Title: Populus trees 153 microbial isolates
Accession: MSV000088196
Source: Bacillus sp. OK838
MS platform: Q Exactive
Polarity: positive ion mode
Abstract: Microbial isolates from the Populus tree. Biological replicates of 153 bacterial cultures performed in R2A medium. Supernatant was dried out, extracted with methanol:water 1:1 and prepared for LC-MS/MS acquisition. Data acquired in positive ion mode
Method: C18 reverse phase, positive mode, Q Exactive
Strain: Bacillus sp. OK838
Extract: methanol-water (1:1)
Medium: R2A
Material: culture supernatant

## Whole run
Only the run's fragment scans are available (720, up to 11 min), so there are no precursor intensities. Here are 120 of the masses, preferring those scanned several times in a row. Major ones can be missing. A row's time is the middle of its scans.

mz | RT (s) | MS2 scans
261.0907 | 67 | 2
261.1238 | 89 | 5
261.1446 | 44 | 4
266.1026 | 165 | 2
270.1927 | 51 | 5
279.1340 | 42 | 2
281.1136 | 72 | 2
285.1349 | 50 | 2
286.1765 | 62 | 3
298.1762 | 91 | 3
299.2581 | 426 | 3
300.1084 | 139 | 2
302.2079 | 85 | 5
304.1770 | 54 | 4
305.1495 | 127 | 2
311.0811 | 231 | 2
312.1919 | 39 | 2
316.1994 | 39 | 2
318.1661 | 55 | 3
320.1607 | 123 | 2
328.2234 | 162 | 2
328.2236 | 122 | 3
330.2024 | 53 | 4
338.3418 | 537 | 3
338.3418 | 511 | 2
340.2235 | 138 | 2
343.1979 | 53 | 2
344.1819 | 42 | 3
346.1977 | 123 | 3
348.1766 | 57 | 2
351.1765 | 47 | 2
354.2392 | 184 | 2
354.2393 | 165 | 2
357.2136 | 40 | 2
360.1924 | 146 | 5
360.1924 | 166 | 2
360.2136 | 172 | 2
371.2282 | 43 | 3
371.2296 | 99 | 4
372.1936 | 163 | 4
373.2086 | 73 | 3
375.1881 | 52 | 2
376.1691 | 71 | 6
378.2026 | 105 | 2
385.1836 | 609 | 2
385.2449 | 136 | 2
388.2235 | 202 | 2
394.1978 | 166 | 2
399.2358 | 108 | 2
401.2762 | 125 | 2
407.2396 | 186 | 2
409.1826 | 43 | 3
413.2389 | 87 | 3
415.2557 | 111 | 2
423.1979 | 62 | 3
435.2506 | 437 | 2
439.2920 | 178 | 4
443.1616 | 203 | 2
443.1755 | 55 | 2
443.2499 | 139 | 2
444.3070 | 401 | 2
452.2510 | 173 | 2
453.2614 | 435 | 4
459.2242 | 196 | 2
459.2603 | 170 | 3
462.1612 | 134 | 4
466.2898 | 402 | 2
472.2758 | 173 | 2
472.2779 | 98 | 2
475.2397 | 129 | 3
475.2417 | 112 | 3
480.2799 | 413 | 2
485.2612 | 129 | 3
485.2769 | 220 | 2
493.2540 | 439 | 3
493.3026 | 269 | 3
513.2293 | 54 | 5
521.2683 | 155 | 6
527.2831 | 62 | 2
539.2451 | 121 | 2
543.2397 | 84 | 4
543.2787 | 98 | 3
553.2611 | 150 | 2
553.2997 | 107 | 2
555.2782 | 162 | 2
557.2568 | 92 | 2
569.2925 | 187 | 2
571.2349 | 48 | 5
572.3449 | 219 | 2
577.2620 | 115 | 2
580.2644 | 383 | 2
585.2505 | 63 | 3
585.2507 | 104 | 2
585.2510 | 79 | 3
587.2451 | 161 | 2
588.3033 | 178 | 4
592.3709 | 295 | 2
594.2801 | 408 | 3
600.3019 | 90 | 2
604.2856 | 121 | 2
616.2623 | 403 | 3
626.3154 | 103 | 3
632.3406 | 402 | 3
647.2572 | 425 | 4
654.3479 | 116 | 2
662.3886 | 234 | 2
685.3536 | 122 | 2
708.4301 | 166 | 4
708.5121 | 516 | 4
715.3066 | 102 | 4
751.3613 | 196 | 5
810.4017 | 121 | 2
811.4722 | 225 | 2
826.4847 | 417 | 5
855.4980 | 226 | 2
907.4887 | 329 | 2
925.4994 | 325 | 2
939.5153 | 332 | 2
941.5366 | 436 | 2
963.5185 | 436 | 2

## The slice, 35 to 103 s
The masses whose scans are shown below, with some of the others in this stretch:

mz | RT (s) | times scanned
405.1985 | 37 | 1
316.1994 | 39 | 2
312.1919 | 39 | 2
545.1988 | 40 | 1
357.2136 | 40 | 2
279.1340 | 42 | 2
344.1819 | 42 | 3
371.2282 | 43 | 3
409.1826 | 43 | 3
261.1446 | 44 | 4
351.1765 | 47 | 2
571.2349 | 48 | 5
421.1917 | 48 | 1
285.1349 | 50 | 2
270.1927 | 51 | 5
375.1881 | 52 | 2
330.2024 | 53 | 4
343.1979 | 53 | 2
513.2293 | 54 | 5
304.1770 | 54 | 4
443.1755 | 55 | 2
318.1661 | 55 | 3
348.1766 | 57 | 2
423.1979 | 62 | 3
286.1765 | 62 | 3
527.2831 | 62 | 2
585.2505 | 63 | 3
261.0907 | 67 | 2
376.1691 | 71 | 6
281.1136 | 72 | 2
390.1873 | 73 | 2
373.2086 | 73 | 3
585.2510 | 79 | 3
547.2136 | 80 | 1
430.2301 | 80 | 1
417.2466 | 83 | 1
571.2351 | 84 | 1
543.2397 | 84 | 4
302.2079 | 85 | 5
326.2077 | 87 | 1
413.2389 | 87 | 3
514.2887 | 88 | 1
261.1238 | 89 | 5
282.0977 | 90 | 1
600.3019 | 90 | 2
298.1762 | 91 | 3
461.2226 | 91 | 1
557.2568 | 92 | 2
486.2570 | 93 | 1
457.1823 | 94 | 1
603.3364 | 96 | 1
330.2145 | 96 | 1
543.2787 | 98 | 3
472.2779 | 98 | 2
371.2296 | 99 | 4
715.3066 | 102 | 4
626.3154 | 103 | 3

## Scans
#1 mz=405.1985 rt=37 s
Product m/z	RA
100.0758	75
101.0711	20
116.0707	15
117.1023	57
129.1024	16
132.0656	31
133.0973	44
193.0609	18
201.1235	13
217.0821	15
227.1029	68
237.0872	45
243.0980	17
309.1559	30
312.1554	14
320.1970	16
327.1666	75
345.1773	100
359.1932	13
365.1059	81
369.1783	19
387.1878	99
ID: Ion C16H29N4O8+, likely [M+H]+ of C16H28N4O8; structure open. Likely class: Fatty Acyls.
Candidates for C16H28N4O8 [M+H]+, with the chance of each: CC(=O)NCCCNC(=O)CC(O)(CC(=O)NCCCN(O)C(C)=O)C(=O)O: 47%; none of these: 53%
Assigned peaks: 100.0758 C5H10NO+; 101.0711 C4H9N2O+; 116.0707 C5H10NO2+; 117.1023 C5H13N2O+; 132.0656 C5H10NO3+; 133.0973 C5H13N2O2+; 193.0609 C9H9N2O3+; 201.1235 C9H17N2O3+; 217.0821 C8H13N2O5+ (C8H16N2O3 lost); 227.1029 C10H15N2O4+ (C6H14N2O4 lost); 243.0980 C10H15N2O5+ (C6H14N2O3 lost); 312.1554 C14H22N3O5+ (C2H7NO3 lost); 327.1666 C14H23N4O5+ (C2H6O3 lost); 345.1773 C14H25N4O6+ (C2H4O2 lost); 359.1932 C15H27N4O6+ (CH2O2 lost); 369.1783 C16H25N4O6+ (2 H2O lost); 387.1878 C16H27N4O7+ (H2O lost)

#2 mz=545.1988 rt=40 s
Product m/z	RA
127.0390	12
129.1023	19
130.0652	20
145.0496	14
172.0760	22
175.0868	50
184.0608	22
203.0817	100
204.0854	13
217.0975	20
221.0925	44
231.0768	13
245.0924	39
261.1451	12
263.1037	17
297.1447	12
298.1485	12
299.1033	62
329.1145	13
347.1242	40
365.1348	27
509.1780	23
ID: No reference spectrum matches. No formula scored well. Neutral losses: 2 H2O to 509.1780, C6H12O6 to 365.1348, C12H20O10 to 221.0925. Small ions: 145.0496 C6H9O4+, 130.0652 C9H8N+, 127.0390 C6H7O3+. Often a marker: 130.0652 (indole methylene); isomers are possible.

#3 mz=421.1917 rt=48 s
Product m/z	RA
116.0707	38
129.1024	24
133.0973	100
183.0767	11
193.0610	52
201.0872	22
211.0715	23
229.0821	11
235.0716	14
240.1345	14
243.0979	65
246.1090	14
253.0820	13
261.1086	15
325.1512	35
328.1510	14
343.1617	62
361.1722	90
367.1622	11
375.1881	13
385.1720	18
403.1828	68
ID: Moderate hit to Schizokinen, CC(=O)N(O)CCCNC(=O)CC(O)(CC(=O)NCCCN(O)C(C)=O)C(=O)O; C16H28N4O9 as [M+H]+. The formula is firmer than the structure. (Lipids and lipid-like molecules > Fatty Acyls).
Assigned peaks: 116.0707 C5H10NO2+; 133.0973 C5H13N2O2+; 183.0767 C8H11N2O3+; 193.0610 C9H9N2O3+; 201.0872 C8H13N2O4+; 211.0715 C9H11N2O4+; 229.0821 C9H13N2O5+ (C7H16N2O4 lost); 243.0979 C10H15N2O5+ (C6H14N2O4 lost); 246.1090 C9H16N3O5+ (C7H13NO4 lost); 261.1086 C10H17N2O6+ (C6H12N2O3 lost); 325.1512 C14H21N4O5+; 328.1510 C14H22N3O6+ (C2H7NO3 lost); 343.1617 C14H23N4O6+ (C2H6O3 lost); 361.1722 C14H25N4O7+ (C2H4O2 lost); 403.1828 C16H27N4O8+ (H2O lost)

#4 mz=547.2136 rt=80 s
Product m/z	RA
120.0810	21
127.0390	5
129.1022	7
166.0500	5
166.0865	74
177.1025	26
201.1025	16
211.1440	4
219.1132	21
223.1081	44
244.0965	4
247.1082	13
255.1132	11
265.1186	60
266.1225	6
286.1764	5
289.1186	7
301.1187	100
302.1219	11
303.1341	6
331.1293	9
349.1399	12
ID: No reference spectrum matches. No formula scored well. Neutral losses: C12H20O10 to 223.1081. Small ions: 120.0810 C8H10N+. Often a marker: 120.0810 (phenylalanine immonium); isomers are possible.

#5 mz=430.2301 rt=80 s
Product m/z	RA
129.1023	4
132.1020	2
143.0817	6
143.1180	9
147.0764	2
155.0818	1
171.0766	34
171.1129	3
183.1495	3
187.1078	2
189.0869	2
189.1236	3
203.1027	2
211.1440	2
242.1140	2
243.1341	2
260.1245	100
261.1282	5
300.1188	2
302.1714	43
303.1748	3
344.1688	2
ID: Ion C18H32N5O7+, likely [M+H]+ of C18H31N5O7; structure open.
Assigned peaks: 143.0817 C6H11N2O2+; 143.1180 C7H15N2O+; 171.0766 C7H11N2O3+; 260.1245 C10H18N3O5+ (C8H14N2O2 lost); 302.1714 C13H24N3O5+ (C5H8N2O2 lost)

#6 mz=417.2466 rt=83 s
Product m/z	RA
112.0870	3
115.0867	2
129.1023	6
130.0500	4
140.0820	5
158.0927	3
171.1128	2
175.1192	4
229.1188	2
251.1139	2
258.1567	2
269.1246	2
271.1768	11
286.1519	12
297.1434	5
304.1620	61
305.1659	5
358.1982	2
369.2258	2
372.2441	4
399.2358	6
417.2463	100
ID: Ion formula probably C17H33N6O6+.
Assigned peaks: 112.0870 C5H10N3+; 130.0500 C5H8NO3+; 140.0820 C6H10N3O+; 158.0927 C6H12N3O2+; 175.1192 C6H15N4O2+; 271.1768 C12H23N4O3+ (C5H10N2O3 lost); 286.1519 C11H20N5O4+ (C6H13NO2 lost); 304.1620 C11H22N5O5+ (C6H11NO lost); 399.2358 C17H31N6O5+ (H2O lost); 417.2463 precursor

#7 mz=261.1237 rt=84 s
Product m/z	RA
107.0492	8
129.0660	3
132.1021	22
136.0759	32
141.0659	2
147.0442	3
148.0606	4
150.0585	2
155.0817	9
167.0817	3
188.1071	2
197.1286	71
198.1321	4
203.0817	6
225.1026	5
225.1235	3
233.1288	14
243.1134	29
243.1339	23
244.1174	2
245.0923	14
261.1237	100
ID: Composition C14H17N2O3+; not identified further.

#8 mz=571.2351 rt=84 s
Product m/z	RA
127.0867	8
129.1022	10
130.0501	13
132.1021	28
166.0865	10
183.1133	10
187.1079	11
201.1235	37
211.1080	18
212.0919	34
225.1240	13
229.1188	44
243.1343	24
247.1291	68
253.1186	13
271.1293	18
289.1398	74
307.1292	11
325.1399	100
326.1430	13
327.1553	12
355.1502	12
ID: Ion C22H39N2O15+, likely [M+H]+ of C22H38N2O15; structure open.
Assigned peaks: 127.0867 C6H11N2O+; 130.0501 C5H8NO3+; 132.1021 C6H14NO2+; 166.0865 C9H12NO2+; 183.1133 C9H15N2O2+; 187.1079 C8H15N2O3+; 201.1235 C9H17N2O3+; 211.1080 C10H15N2O3+; 212.0919 C10H14NO4+; 225.1240 C11H17N2O3+; 229.1188 C10H17N2O4+; 243.1343 C11H19N2O4+; 247.1291 C10H19N2O5+; 253.1186 C12H17N2O4+; 271.1293 C12H19N2O5+; 289.1398 C12H21N2O6+; 307.1292 C15H19N2O5+; 327.1553 C15H23N2O6+

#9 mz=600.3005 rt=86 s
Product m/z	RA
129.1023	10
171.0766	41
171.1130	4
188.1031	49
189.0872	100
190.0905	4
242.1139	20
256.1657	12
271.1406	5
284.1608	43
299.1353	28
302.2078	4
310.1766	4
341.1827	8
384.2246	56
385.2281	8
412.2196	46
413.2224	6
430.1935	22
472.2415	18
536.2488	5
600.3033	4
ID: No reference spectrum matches. No formula scored well. Small ions: 171.0766 C7H11N2O3+.

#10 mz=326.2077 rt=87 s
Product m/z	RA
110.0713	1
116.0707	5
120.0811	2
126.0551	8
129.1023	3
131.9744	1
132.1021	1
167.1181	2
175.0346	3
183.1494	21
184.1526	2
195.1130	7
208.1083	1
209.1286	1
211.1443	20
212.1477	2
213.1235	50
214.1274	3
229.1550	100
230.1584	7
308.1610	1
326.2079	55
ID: Ion C16H28N3O4+, likely [M+H]+ of C16H27N3O4; structure open. Likely class: Polypeptides.
Candidates for C16H27N3O4 [M+H]+, with the chance of each: Pro-Ile-Pro, CCC(C)C(NC(=O)C1CCCN1)C(=O)N1CCCC1C(=O)O: 20%; Pro-Pro-Ile, CCC(C)C(NC(=O)C1CCCN1C(=O)C1CCCN1)C(=O)O: 11%; Pro-Leu-Pro, CC(C)CC(NC(=O)C1CCCN1)C(=O)N1CCCC1C(=O)O: 8%; Pro-Pro-Leu, CC(C)CC(NC(=O)C1CCCN1C(=O)C1CCCN1)C(=O)O: 5%; none of these: 56%
Assigned peaks: 116.0707 C5H10NO2+; 126.0551 C6H8NO2+; 183.1494 C10H19N2O+ (C6H9NO3 lost); 195.1130 C10H15N2O2+ (C6H13NO2 lost); 211.1443 C11H19N2O2+ (C5H9NO2 lost); 213.1235 C10H17N2O3+ (C6H11NO lost); 229.1550 C11H21N2O3+ (C5H7NO lost); 326.2079 precursor

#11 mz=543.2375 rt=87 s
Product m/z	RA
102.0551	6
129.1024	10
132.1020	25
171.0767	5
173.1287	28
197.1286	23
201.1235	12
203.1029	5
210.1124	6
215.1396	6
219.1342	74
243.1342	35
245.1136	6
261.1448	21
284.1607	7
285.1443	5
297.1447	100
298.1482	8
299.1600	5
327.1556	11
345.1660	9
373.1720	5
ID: Ion formula probably C21H39N2O14+.
Assigned peaks: 102.0551 C4H8NO2+; 132.1020 C6H14NO2+; 171.0767 C7H11N2O3+; 173.1287 C8H17N2O2+; 197.1286 C10H17N2O2+; 201.1235 C9H17N2O3+; 203.1029 C8H15N2O4+; 210.1124 C11H16NO3+; 215.1396 C10H19N2O3+; 219.1342 C9H19N2O4+; 243.1342 C11H19N2O4+; 245.1136 C10H17N2O5+; 261.1448 C11H21N2O5+; 285.1443 C13H21N2O5+; 297.1447 C14H21N2O5+; 299.1600 C14H23N2O5+; 345.1660 C15H25N2O7+ (C6H14O7 lost); 373.1720 C14H29O11+ (C7H10N2O3 lost)

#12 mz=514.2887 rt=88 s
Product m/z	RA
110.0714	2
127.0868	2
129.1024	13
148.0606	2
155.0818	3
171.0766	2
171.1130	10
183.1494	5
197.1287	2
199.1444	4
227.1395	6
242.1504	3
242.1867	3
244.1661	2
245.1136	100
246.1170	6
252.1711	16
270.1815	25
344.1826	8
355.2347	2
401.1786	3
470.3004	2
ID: Ion C23H40N5O8+, likely [M+H]+ of C23H39N5O8; structure open.
Assigned peaks: 171.1130 C8H15N2O2+; 183.1494 C10H19N2O+; 227.1395 C11H19N2O3+; 245.1136 C10H17N2O5+; 252.1711 C13H22N3O2+; 270.1815 C13H24N3O3+; 344.1826 C15H26N3O6+ (C8H14N2O2 lost)

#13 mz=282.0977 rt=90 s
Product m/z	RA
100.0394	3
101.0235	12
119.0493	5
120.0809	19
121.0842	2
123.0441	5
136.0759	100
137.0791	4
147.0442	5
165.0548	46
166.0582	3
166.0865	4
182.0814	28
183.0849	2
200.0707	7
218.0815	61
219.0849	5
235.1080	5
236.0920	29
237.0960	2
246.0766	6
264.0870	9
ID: [M+H]+ of C13H15NO6, probably O=C(O)CCC(=O)NC(Cc1ccc(O)cc1)C(=O)O. Likely class: Carboxylic acids and derivatives.
Candidates for C13H15NO6 [M+H]+, with the chance of each: O=C(O)CCC(=O)NC(Cc1ccc(O)cc1)C(=O)O: 74%; none of these: 26%
Assigned peaks: 101.0235 C4H5O3+ from *C(=O)CCC(=O)O; 119.0493 C8H7O+ (C5H9NO5 lost); 120.0809 C8H10N+ phenylalanine immonium; 123.0441 C7H7O2+ (C6H9NO4 lost); 136.0759 C8H10NO+ tyrosine immonium; 147.0442 C9H7O2+ (C4H9NO4 lost); 165.0548 C9H9O3+ from *C(Cc1ccc(O)cc1)C(=O)O; 166.0865 C9H12NO2+ (C4H4O4 lost); 182.0814 C9H12NO3+ from *NC(Cc1ccc(O)cc1)C(=O)O; 200.0707 C12H10NO2+; 218.0815 C12H12NO3+ (CH2O2 + H2O lost); 236.0920 C12H14NO4+ (CH2O2 lost); 246.0766 C13H12NO4+ (2 H2O lost); 264.0870 C13H14NO5+ (H2O lost)

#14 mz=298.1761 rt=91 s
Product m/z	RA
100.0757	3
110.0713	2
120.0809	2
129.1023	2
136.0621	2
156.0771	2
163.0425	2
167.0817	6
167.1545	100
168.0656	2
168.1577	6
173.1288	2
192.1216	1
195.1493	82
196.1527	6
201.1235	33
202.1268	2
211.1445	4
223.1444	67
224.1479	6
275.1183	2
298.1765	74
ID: Ion formula probably C14H24N3O4+.
Assigned peaks: 167.0817 C8H11N2O2+ (C6H13NO2 lost); 167.1545 C10H19N2+ (C4H5NO4 lost); 195.1493 C11H19N2O+ (C3H5NO3 lost); 201.1235 C9H17N2O3+ (C5H7NO lost); 223.1444 C12H19N2O2+ (C2H5NO2 lost); 298.1765 precursor

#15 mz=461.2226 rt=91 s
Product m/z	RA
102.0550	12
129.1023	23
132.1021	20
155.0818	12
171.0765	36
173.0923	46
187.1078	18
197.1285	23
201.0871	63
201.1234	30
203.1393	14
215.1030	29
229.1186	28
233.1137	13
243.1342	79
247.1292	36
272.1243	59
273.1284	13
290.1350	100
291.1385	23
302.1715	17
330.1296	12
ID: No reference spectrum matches. No formula scored well. Small ions: 173.0923 C7H13N2O3+, 171.0765 C7H11N2O3+, 155.0818 C7H11N2O2+, 132.1021 C6H14NO2+, 102.0550 C4H8NO2+.

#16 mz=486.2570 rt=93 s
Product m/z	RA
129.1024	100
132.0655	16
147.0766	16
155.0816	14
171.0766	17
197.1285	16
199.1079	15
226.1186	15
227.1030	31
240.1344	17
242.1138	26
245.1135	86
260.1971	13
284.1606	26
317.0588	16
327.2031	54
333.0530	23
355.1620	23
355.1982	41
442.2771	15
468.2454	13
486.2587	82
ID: Ion formula probably C21H36N5O8+. Another ion of the same compound would help confirm this.
Assigned peaks: 132.0655 C5H10NO3+; 147.0766 C5H11N2O3+; 155.0816 C7H11N2O2+; 171.0766 C7H11N2O3+; 197.1285 C10H17N2O2+; 199.1079 C9H15N2O3+; 226.1186 C10H16N3O3+; 227.1030 C10H15N2O4+; 240.1344 C11H18N3O3+; 242.1138 C10H16N3O4+; 245.1135 C10H17N2O5+; 260.1971 C12H26N3O3+; 284.1606 C13H22N3O4+; 327.2031 C15H27N4O4+ (C6H9NO4 lost); 355.1620 C15H23N4O6+ (C6H13NO2 lost); 355.1982 C16H27N4O5+ (C5H9NO3 lost); 468.2454 C21H34N5O7+ (H2O lost); 486.2587 precursor

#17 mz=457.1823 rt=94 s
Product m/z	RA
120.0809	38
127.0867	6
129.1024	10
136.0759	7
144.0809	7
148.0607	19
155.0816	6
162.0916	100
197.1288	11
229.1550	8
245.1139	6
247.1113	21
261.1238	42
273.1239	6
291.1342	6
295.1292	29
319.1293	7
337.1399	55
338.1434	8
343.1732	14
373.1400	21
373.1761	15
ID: Ion formula probably C20H29N2O10+.
Assigned peaks: 120.0809 C8H10N+; 127.0867 C6H11N2O+; 136.0759 C8H10NO+; 144.0809 C10H10N+; 148.0607 C5H10NO4+; 155.0816 C7H11N2O2+; 162.0916 C10H12NO+; 197.1288 C10H17N2O2+; 229.1550 C11H21N2O3+; 245.1139 C10H17N2O5+; 247.1113 C18H15O+; 261.1238 C14H17N2O3+ (C6H12O7 lost); 273.1239 C15H17N2O3+ (C5H12O7 lost); 291.1342 C15H19N2O4+ (C5H10O6 lost); 295.1292 C14H19N2O5+ (C6H10O5 lost); 319.1293 C16H19N2O5+ (C4H10O5 lost); 337.1399 C16H21N2O6+ (C4H8O4 lost); 373.1400 C19H21N2O6+

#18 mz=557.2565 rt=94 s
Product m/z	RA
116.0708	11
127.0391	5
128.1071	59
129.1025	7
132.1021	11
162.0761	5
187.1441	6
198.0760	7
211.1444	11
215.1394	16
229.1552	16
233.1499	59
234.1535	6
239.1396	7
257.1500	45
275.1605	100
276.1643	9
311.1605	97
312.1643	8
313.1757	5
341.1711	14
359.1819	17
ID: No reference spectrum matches. No formula scored well. Neutral losses: C12H20O10 to 233.1499. Small ions: 132.1021 C6H14NO2+, 128.1071 C7H14NO+, 116.0708 C5H10NO2+.

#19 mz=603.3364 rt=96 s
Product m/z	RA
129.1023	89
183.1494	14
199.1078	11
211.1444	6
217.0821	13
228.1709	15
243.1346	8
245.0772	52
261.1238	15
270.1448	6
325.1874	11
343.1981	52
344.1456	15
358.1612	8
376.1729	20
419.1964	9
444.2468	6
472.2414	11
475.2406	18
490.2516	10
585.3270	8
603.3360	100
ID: Ion C26H47N6O10+, likely [M+H]+ of C26H46N6O10; structure open.
Assigned peaks: 183.1494 C10H19N2O+; 199.1078 C9H15N2O3+; 211.1444 C11H19N2O2+; 217.0821 C8H13N2O5+; 228.1709 C11H22N3O2+; 245.0772 C9H13N2O6+; 261.1238 C14H17N2O3+; 270.1448 C12H20N3O4+; 325.1874 C15H25N4O4+; 343.1981 C15H27N4O5+; 344.1456 C14H22N3O7+; 358.1612 C15H24N3O7+; 472.2414 C20H34N5O8+ (C6H13NO2 lost); 475.2406 C20H35N4O9+ (C6H12N2O lost); 490.2516 C20H36N5O9+ (C6H11NO lost); 585.3270 C26H45N6O9+ (H2O lost); 603.3360 precursor

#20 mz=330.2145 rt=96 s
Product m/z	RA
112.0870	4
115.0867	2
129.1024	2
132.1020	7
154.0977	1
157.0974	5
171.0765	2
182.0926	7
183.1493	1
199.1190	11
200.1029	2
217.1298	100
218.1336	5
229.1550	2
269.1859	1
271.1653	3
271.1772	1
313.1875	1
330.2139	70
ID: Ion formula probably C14H28N5O4+.
Assigned peaks: 112.0870 C5H10N3+; 132.1020 C6H14NO2+ (C8H14N4O2 lost); 157.0974 C7H13N2O2+ (C7H15N3O2 lost); 182.0926 C8H12N3O2+ (C6H16N2O2 lost); 199.1190 C8H15N4O2+ (C6H13NO2 lost); 217.1298 C8H17N4O3+ (C6H11NO lost); 330.2139 precursor

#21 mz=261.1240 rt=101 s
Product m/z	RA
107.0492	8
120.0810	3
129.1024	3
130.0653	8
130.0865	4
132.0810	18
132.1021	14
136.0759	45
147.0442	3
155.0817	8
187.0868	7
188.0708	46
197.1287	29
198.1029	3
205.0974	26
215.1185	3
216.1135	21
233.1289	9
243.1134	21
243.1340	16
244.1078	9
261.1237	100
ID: Composition C14H17N2O3+; not identified further.
Assigned peaks: 107.0492 C7H7O+ (C7H10N2O2 lost); 120.0810 C8H10N+ (C6H7NO3 lost); 130.0653 C9H8N+ (C5H9NO3 lost); 130.0865 C6H12NO2+ (C8H5NO lost); 132.0810 C9H10N+ (C5H7NO3 lost); 136.0759 C8H10NO+ (C6H7NO2 lost); 147.0442 C9H7O2+ (C5H10N2O lost); 155.0817 C7H11N2O2+ (C7H6O lost); 187.0868 C11H11N2O+ (C3H6O2 lost); 188.0708 C11H10NO2+ (C3H7NO lost); 205.0974 C11H13N2O2+ (C3H4O lost); 215.1185 C13H15N2O+ (CH2O2 lost); 233.1289 C13H17N2O2+ (CO lost); 243.1134 C14H15N2O2+ (H2O lost); 261.1237 precursor

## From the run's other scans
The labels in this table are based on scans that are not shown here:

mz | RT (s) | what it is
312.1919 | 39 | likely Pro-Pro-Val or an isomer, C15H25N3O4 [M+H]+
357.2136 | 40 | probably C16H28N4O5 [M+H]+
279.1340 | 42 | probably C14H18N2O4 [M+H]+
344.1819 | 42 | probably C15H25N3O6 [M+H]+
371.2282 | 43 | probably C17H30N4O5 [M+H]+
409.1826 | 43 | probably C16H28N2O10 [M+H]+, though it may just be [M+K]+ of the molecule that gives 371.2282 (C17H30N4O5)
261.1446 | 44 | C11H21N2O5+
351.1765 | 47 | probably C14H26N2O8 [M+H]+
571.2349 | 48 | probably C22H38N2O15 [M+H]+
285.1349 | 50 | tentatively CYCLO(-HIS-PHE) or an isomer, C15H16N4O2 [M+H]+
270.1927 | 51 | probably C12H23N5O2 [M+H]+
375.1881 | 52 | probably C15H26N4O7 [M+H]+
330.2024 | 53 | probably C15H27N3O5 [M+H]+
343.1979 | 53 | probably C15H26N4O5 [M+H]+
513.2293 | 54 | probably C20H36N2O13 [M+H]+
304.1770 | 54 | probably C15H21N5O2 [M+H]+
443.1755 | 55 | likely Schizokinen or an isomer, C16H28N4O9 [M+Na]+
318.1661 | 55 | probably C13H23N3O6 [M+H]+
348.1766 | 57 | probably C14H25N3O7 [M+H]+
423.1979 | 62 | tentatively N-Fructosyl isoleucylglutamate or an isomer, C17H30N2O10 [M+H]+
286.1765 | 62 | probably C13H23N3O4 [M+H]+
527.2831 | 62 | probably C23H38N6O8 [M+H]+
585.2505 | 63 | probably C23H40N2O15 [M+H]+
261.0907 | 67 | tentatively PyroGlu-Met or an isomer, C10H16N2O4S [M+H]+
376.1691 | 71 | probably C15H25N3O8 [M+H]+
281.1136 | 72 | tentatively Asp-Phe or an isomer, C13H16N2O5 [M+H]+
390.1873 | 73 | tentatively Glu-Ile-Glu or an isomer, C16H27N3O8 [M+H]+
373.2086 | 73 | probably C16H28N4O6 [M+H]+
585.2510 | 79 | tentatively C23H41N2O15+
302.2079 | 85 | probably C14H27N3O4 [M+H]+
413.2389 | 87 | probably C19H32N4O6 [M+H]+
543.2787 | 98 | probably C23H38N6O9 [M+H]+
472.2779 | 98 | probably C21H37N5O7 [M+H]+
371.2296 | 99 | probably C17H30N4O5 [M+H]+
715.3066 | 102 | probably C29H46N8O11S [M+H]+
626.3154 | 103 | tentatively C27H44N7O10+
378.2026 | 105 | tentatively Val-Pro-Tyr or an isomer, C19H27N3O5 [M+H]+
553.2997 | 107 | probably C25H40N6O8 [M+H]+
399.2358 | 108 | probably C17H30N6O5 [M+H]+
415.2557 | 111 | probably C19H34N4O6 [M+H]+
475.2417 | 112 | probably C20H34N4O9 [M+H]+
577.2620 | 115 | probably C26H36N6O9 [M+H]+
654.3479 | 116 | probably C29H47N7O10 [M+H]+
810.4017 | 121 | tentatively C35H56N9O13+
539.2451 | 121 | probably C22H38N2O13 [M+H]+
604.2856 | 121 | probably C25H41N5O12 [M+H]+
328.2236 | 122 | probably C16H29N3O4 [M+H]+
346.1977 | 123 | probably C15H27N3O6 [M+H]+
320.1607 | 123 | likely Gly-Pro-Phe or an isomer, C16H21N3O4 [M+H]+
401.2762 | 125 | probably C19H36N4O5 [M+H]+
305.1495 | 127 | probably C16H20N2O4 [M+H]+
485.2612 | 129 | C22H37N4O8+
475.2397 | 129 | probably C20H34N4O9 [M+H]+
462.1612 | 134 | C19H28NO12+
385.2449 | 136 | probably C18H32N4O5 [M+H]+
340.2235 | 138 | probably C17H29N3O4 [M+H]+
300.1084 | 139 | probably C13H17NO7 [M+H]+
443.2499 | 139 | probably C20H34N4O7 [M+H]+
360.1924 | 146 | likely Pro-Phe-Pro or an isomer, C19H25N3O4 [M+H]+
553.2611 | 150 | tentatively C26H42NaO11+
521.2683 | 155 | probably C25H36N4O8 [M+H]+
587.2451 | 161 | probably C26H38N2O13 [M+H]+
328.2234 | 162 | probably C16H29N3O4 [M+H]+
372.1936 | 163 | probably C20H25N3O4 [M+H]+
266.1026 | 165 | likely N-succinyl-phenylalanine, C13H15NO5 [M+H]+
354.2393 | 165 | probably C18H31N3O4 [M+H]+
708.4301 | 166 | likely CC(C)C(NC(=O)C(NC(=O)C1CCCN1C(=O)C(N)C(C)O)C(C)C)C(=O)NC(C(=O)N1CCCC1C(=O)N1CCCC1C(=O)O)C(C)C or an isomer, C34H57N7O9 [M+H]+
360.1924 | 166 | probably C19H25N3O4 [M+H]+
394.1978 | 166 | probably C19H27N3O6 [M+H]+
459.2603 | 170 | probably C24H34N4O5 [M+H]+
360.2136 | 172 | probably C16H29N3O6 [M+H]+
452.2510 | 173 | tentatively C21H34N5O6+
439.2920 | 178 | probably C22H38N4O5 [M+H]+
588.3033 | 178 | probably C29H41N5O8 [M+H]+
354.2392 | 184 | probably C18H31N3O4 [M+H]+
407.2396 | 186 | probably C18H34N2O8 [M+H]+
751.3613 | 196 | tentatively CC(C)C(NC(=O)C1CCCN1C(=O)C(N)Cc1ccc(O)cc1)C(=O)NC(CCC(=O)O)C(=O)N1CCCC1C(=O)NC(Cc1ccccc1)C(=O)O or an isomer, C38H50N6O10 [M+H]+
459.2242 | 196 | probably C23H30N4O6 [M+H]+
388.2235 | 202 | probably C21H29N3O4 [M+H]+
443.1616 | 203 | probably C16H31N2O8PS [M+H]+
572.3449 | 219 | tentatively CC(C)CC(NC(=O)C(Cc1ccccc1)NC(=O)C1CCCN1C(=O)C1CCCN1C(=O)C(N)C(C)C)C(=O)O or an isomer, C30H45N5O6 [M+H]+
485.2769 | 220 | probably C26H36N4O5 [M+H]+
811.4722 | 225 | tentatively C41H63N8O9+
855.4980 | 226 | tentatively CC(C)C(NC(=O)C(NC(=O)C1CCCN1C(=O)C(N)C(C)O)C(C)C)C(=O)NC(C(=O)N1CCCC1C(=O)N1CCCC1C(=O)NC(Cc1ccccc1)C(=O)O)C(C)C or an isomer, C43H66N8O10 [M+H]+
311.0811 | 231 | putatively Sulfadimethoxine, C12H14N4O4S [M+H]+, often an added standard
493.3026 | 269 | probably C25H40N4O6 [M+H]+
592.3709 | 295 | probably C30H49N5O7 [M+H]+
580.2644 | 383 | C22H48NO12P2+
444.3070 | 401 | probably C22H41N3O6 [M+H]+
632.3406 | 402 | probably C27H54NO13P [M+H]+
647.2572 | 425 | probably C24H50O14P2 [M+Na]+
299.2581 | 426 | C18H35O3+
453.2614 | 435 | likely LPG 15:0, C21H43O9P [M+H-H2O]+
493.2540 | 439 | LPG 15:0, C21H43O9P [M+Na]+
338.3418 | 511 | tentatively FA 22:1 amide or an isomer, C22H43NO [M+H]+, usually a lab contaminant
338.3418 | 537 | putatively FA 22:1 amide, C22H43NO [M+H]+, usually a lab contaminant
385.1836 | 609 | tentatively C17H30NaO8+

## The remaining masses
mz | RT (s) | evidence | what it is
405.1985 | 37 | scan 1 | probably C16H28N4O8 [M+H]+
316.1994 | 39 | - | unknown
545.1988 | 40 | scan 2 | unknown
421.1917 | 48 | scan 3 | tentatively Schizokinen or an isomer, C16H28N4O9 [M+H]+
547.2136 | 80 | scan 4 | unknown
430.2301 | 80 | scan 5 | probably C18H31N5O7 [M+H]+
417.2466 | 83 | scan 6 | tentatively C17H33N6O6+
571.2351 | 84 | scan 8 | probably C22H38N2O15 [M+H]+
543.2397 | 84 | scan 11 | tentatively C21H39N2O14+
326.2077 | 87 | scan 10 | probably C16H27N3O4 [M+H]+
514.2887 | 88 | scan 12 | probably C23H39N5O8 [M+H]+
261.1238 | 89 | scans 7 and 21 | probably C14H17N2O3+
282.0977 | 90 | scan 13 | likely O=C(O)CCC(=O)NC(Cc1ccc(O)cc1)C(=O)O, C13H15NO6 [M+H]+
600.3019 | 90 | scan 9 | unknown
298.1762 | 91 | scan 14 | tentatively C14H24N3O4+
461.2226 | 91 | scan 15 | unknown
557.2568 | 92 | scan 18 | unknown
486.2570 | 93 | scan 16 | tentatively C21H36N5O8+
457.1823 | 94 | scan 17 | tentatively C20H29N2O10+
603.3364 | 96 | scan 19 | probably C26H46N6O10 [M+H]+
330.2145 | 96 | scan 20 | tentatively C14H28N5O4+
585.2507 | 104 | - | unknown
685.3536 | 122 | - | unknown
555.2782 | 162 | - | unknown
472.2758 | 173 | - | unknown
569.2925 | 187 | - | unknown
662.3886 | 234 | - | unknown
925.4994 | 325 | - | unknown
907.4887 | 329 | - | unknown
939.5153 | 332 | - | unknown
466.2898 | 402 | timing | probably [M+Na]+ of the molecule that gives 444.3070 (C22H41N3O6)
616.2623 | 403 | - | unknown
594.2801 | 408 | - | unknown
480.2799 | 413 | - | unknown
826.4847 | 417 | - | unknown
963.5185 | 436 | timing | probably [2M+Na]+ of the molecule that gives 493.2540 (LPG 15:0)
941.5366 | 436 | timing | probably [2M+H]+ of the molecule that gives 453.2614 (likely LPG 15:0)
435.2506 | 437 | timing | probably [M+H-2H2O]+ of the molecule that gives 453.2614 (likely LPG 15:0)
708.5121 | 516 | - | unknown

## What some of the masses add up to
- At 401 s, 2 masses probably come from one molecule, C22H41N3O6: 444.3070 [M+H]+ and 466.2898 [M+Na]+.
- At 435 s, 3 masses probably come from one molecule, likely LPG 15:0 (C21H43O9P): 453.2614 [M+H-H2O]+, 435.2506 [M+H-2H2O]+ and 941.5366 [2M+H]+.
- At 439 s, 2 masses probably come from one molecule, LPG 15:0 (C21H43O9P): 493.2540 [M+Na]+ and 963.5185 [2M+Na]+.